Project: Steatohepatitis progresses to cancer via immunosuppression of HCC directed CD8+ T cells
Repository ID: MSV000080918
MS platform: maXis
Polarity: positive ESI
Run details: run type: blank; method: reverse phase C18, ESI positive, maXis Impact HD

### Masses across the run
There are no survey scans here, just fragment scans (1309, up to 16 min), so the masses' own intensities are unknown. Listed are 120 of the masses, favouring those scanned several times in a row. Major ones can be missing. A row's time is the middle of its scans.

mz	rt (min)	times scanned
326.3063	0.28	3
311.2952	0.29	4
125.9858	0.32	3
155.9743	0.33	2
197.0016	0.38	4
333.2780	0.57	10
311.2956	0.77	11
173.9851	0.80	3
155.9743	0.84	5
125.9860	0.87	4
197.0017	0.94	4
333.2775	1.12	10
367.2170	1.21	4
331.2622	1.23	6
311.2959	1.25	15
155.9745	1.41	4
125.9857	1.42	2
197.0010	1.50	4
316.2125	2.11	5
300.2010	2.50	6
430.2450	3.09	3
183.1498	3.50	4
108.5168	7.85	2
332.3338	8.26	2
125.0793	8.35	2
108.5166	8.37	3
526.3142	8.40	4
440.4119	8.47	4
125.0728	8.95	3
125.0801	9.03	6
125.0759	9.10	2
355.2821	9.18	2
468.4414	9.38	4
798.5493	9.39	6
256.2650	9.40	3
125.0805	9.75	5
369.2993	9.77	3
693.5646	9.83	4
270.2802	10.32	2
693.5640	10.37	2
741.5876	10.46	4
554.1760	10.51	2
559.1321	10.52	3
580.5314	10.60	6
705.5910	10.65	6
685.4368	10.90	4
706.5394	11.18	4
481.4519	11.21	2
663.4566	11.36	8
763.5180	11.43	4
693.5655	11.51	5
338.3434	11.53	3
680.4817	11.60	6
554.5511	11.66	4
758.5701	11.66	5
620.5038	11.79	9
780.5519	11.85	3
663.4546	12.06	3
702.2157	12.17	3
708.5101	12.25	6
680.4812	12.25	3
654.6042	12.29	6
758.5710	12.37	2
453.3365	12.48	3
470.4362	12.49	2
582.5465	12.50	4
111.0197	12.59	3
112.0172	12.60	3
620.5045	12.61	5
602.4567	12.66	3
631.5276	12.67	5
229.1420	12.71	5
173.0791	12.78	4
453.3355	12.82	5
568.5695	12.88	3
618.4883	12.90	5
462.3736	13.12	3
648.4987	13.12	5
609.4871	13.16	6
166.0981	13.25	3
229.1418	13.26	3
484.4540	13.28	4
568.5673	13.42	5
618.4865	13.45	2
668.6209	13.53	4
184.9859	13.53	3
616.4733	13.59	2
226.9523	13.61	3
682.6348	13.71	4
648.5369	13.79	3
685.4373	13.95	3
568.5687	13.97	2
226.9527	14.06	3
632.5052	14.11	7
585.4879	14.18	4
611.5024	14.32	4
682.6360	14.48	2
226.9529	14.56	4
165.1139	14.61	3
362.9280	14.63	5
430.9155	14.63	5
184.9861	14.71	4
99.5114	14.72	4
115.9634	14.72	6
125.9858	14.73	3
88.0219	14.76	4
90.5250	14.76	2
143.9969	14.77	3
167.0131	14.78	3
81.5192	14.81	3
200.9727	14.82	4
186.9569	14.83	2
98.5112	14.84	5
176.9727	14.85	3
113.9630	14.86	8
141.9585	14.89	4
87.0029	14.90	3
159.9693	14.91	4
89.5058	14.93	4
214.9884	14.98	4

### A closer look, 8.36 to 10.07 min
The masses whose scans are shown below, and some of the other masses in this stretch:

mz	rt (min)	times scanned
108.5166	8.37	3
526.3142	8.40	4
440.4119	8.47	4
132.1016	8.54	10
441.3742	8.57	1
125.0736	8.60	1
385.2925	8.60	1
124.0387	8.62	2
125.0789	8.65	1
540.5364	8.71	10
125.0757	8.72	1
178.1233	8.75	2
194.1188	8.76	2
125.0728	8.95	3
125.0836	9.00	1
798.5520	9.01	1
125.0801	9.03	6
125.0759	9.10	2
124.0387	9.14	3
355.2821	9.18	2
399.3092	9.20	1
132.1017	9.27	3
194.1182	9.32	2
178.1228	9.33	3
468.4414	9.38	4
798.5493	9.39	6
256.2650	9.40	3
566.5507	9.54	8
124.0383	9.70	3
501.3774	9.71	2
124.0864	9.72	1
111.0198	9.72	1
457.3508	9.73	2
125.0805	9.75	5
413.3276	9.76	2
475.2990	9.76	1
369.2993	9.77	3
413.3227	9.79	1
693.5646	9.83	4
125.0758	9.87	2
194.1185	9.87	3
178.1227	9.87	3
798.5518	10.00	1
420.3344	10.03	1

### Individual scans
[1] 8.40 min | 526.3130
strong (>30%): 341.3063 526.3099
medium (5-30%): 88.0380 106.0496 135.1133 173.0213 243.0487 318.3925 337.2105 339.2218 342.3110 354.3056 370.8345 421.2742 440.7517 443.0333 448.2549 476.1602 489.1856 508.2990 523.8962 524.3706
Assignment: Likely the lipid LPS 18:0 (C24H48NO9P, [M+H]+).
Peak formulas, by exact mass:
  526.3099: precursor
  508.2990: C24H47NO8P+
  421.2742: C21H42O6P+
  341.3063: C21H41O3+
  106.0496: C3H8NO3+
  88.0380: C3H6NO2+

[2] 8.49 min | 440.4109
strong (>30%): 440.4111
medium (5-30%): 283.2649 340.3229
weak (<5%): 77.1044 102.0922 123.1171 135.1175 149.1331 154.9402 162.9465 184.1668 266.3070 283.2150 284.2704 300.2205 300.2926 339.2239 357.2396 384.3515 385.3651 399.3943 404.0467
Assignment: Best ion formula, uncertain: C27H54NO3+. A better scan would help confirm this.
Peak formulas, by exact mass:
  440.4111: precursor
  385.3651: C24H49O3+
  340.3229: C21H42NO2+
  300.2926: C18H38NO2+
  283.2649: C18H35O2+
  149.1331: C11H17+
  135.1175: C10H15+
  123.1171: C9H15+
  102.0922: C5H12NO+

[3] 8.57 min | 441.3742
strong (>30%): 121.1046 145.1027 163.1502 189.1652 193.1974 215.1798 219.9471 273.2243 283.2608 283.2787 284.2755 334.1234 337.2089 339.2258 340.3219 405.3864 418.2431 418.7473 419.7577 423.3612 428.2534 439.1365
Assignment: Best ion formula, uncertain: C30H49O2+. Some main peaks are unassigned, so the spectrum may be mixed.

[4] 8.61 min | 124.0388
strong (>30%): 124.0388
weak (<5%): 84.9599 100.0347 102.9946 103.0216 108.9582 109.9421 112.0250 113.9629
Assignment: The ion is C6H6NO2+. A better scan would help confirm this.

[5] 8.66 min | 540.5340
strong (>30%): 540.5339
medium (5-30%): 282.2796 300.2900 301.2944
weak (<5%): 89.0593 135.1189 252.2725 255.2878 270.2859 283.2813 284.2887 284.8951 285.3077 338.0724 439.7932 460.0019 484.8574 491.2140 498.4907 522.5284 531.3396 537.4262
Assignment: Best ion formula, uncertain: C34H70NO3+.
Peak formulas, by exact mass:
  540.5339: precursor
  522.5284: C34H68NO2+
  498.4907: C31H64NO3+
  300.2900: C18H38NO2+
  282.2796: C18H36NO+

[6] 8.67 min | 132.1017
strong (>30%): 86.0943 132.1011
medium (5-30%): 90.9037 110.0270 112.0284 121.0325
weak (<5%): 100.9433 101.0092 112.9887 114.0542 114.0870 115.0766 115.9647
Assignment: The ion is C6H14NO2+.

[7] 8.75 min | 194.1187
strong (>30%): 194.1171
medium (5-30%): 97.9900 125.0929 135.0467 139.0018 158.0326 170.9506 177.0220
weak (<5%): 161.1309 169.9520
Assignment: The ion is C11H16NO2+. A better scan would help confirm this.

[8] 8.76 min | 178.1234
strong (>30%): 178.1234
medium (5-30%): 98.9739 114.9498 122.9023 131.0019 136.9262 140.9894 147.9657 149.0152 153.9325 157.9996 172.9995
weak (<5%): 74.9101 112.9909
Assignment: Best ion formula, uncertain: C11H16NO+. A better scan would help confirm this.

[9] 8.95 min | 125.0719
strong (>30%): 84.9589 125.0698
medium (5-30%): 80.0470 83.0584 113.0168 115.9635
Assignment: Best ion formula, uncertain: C6H9N2O+. A better scan would help confirm this.

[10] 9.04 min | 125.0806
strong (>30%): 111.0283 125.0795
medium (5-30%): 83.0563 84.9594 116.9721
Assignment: Reads as inorganic or metal-containing ion. A better scan would help confirm this.

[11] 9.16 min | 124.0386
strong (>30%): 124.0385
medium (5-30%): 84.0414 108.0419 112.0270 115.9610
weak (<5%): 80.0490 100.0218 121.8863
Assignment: Best ion formula, uncertain: C6H6NO2+. A better scan would help confirm this.

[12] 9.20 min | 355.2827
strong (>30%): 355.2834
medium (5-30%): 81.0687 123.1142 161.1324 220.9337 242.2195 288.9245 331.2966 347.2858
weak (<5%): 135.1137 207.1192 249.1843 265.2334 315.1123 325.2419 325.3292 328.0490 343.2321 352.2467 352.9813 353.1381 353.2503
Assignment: Best ion formula, uncertain: C21H39O4+. A better scan would help confirm this.

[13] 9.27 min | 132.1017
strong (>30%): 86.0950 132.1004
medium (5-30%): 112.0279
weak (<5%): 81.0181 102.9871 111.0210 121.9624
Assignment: C6H14NO2+; most likely C6H13NO2 as [M+H]+. No structure assigned. Likely class: Carboxylic acids and derivatives. A better scan would help confirm this.
Structure candidates for C6H13NO2 [M+H]+, most likely first:
  41% Leucine, CC(C)CC(N)C(=O)O
  8% Isoleucine, CCC(C)C(N)C(=O)O
  51% not listed
Peak formulas, by exact mass:
  132.1004: precursor
  86.0950: C5H12N+

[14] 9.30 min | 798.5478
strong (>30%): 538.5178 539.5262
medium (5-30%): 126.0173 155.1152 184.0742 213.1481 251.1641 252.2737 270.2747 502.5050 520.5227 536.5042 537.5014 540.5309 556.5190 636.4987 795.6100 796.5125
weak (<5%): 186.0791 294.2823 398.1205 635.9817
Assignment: Likely the lipid PI-Cer 34:0;O3 (C40H80NO12P, [M+H]+). A better scan would help confirm this.
Peak formulas, by exact mass:
  636.4987: C34H71NO7P+
  538.5178: C34H68NO3+
  537.5014: C38H65O+
  536.5042: C34H66NO3+
  251.1641: C15H23O3+
  213.1481: C12H21O3+
  126.0173: C5H4NO3+

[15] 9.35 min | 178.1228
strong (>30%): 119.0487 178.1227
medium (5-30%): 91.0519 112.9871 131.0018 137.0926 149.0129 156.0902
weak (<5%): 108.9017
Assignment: The ion is C11H16NO+. A better scan would help confirm this.

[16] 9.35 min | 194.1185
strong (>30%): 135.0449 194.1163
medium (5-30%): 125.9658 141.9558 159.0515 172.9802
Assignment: Best ion formula, uncertain: C11H16NO2+.
Peak formulas, by exact mass:
  194.1163: precursor
  135.0449: C8H7O2+

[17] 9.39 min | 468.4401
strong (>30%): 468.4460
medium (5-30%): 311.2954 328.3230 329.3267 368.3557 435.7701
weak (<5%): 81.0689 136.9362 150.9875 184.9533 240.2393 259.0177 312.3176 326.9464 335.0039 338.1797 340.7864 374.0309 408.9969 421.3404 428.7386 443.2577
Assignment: Best ion formula, uncertain: C29H58NO3+.

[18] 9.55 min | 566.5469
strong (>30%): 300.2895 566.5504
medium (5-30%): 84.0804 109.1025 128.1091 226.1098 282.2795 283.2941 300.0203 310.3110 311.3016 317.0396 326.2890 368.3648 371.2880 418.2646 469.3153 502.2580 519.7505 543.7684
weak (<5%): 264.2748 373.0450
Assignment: Best ion formula, uncertain: C36H72NO3+. A better scan would help confirm this.

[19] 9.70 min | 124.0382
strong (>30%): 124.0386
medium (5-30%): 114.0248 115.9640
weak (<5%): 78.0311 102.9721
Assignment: The ion is C6H6NO2+. A better scan would help confirm this.

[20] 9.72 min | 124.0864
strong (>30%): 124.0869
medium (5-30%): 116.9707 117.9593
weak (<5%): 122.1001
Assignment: The ion is C6H10N3+. A better scan would help confirm this.

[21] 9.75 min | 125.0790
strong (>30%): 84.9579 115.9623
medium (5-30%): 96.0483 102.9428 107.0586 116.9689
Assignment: Reads as inorganic or metal-containing ion. A better scan would help confirm this.

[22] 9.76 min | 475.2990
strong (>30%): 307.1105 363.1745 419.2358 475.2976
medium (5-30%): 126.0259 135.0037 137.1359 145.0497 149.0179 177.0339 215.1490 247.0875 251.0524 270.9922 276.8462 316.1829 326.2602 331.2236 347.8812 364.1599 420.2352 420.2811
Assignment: The ion is C28H44O4P+. A better scan would help confirm this.

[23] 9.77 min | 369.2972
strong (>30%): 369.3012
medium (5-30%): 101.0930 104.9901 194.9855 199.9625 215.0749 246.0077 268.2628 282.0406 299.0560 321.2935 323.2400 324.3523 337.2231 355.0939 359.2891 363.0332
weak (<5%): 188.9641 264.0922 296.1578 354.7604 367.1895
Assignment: Neutral losses: CH4S to 321.2935. No formula scored well. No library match.

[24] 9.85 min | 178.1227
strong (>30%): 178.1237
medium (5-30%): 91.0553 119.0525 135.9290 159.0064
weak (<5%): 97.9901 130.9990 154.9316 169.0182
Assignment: Best ion formula, uncertain: C11H16NO+.

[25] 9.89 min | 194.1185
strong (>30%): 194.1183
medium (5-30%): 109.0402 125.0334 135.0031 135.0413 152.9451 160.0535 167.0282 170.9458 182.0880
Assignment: The ion is C11H16NO2+. A better scan would help confirm this.

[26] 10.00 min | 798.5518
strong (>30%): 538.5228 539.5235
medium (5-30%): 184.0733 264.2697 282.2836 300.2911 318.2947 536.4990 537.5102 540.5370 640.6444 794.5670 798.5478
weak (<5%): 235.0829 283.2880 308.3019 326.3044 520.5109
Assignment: C40H81NO12P+; most likely C40H80NO12P as [M+H]+. No structure assigned. Likely class: Sphingolipids.
Peak formulas, by exact mass:
  798.5478: precursor
  540.5370: C34H70NO3+
  520.5109: C34H66NO2+
  326.3044: C20H40NO2+
  300.2911: C18H38NO2+
  264.2697: C18H34N+
  235.0829: C9H15O7+
  184.0733: C5H15NO4P+

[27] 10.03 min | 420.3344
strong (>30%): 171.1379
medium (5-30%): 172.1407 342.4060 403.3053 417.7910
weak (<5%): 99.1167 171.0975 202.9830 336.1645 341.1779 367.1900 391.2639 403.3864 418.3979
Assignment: Tentatively Triethylene glycol bis(2-ethylhexanoate), CCCCC(CC)C(=O)OCCOCCOCCOC(=O)C(CC)CCCC (C22H42O6, [M+NH4]+).
Structure candidates for C22H42O6 [M+NH4]+, most likely first:
  52% Triethylene glycol bis(2-ethylhexanoate), CCCCC(CC)C(=O)OCCOCCOCCOC(=O)C(CC)CCCC
  3% 2-[2-(2-octanoyloxyethoxy)ethoxy]ethyl octanoate, CCCCCCCC(=O)OCCOCCOCCOC(=O)CCCCCCC
  45% not listed
Peak formulas, by exact mass:
  403.3053: C22H43O6+
  171.1379: C10H19O2+
  99.1167: C7H15+

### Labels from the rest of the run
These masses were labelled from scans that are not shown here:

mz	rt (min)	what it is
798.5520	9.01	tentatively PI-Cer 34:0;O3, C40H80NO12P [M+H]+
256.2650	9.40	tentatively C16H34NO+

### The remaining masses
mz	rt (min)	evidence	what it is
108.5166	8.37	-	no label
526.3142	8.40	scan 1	likely LPS 18:0, C24H48NO9P [M+H]+
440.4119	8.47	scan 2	tentatively C27H54NO3+
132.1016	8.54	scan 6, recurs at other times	probably C6H14NO2+ (perhaps background, or a peak's tail)
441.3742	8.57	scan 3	tentatively C30H49O2+ (the spectrum may be mixed)
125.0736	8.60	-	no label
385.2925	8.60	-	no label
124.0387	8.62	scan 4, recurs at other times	probably C6H6NO2+ (perhaps background, or a peak's tail)
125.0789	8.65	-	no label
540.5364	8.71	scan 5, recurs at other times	tentatively C34H70NO3+ (perhaps background, or a peak's tail)
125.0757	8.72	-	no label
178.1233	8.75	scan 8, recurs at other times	tentatively C11H16NO+ (perhaps background, or a peak's tail)
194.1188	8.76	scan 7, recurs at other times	probably C11H16NO2+ (perhaps background, or a peak's tail)
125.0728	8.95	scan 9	tentatively C6H9N2O+
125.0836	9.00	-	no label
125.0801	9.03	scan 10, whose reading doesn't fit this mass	no label
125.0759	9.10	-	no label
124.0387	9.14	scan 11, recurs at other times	tentatively C6H6NO2+ (perhaps background, or a peak's tail)
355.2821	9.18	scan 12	tentatively C21H39O4+
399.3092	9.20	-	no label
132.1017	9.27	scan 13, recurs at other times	probably C6H13NO2 [M+H]+ (perhaps background, or a peak's tail)
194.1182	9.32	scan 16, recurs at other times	tentatively C11H16NO2+ (perhaps background, or a peak's tail)
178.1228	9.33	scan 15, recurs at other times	probably C11H16NO+ (perhaps background, or a peak's tail)
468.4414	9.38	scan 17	tentatively C29H58NO3+
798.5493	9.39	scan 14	likely PI-Cer 34:0;O3, C40H80NO12P [M+H]+
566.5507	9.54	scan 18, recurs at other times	tentatively C36H72NO3+ (perhaps background, or a peak's tail)
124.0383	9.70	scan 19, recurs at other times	probably C6H6NO2+ (perhaps background, or a peak's tail)
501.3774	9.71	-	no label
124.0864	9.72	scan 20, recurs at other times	probably C6H10N3+ (perhaps background, or a peak's tail)
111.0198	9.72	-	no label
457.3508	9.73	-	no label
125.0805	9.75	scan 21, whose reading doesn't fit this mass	no label
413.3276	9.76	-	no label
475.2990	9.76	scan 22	probably C28H44O4P+
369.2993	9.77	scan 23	no label
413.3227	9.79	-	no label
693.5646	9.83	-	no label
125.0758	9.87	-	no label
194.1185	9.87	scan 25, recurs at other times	probably C11H16NO2+ (perhaps background, or a peak's tail)
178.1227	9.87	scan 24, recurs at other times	tentatively C11H16NO+ (perhaps background, or a peak's tail)
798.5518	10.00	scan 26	probably C40H80NO12P [M+H]+
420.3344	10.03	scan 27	tentatively Triethylene glycol bis(2-ethylhexanoate), C22H42O6 [M+NH4]+, usually a lab contaminant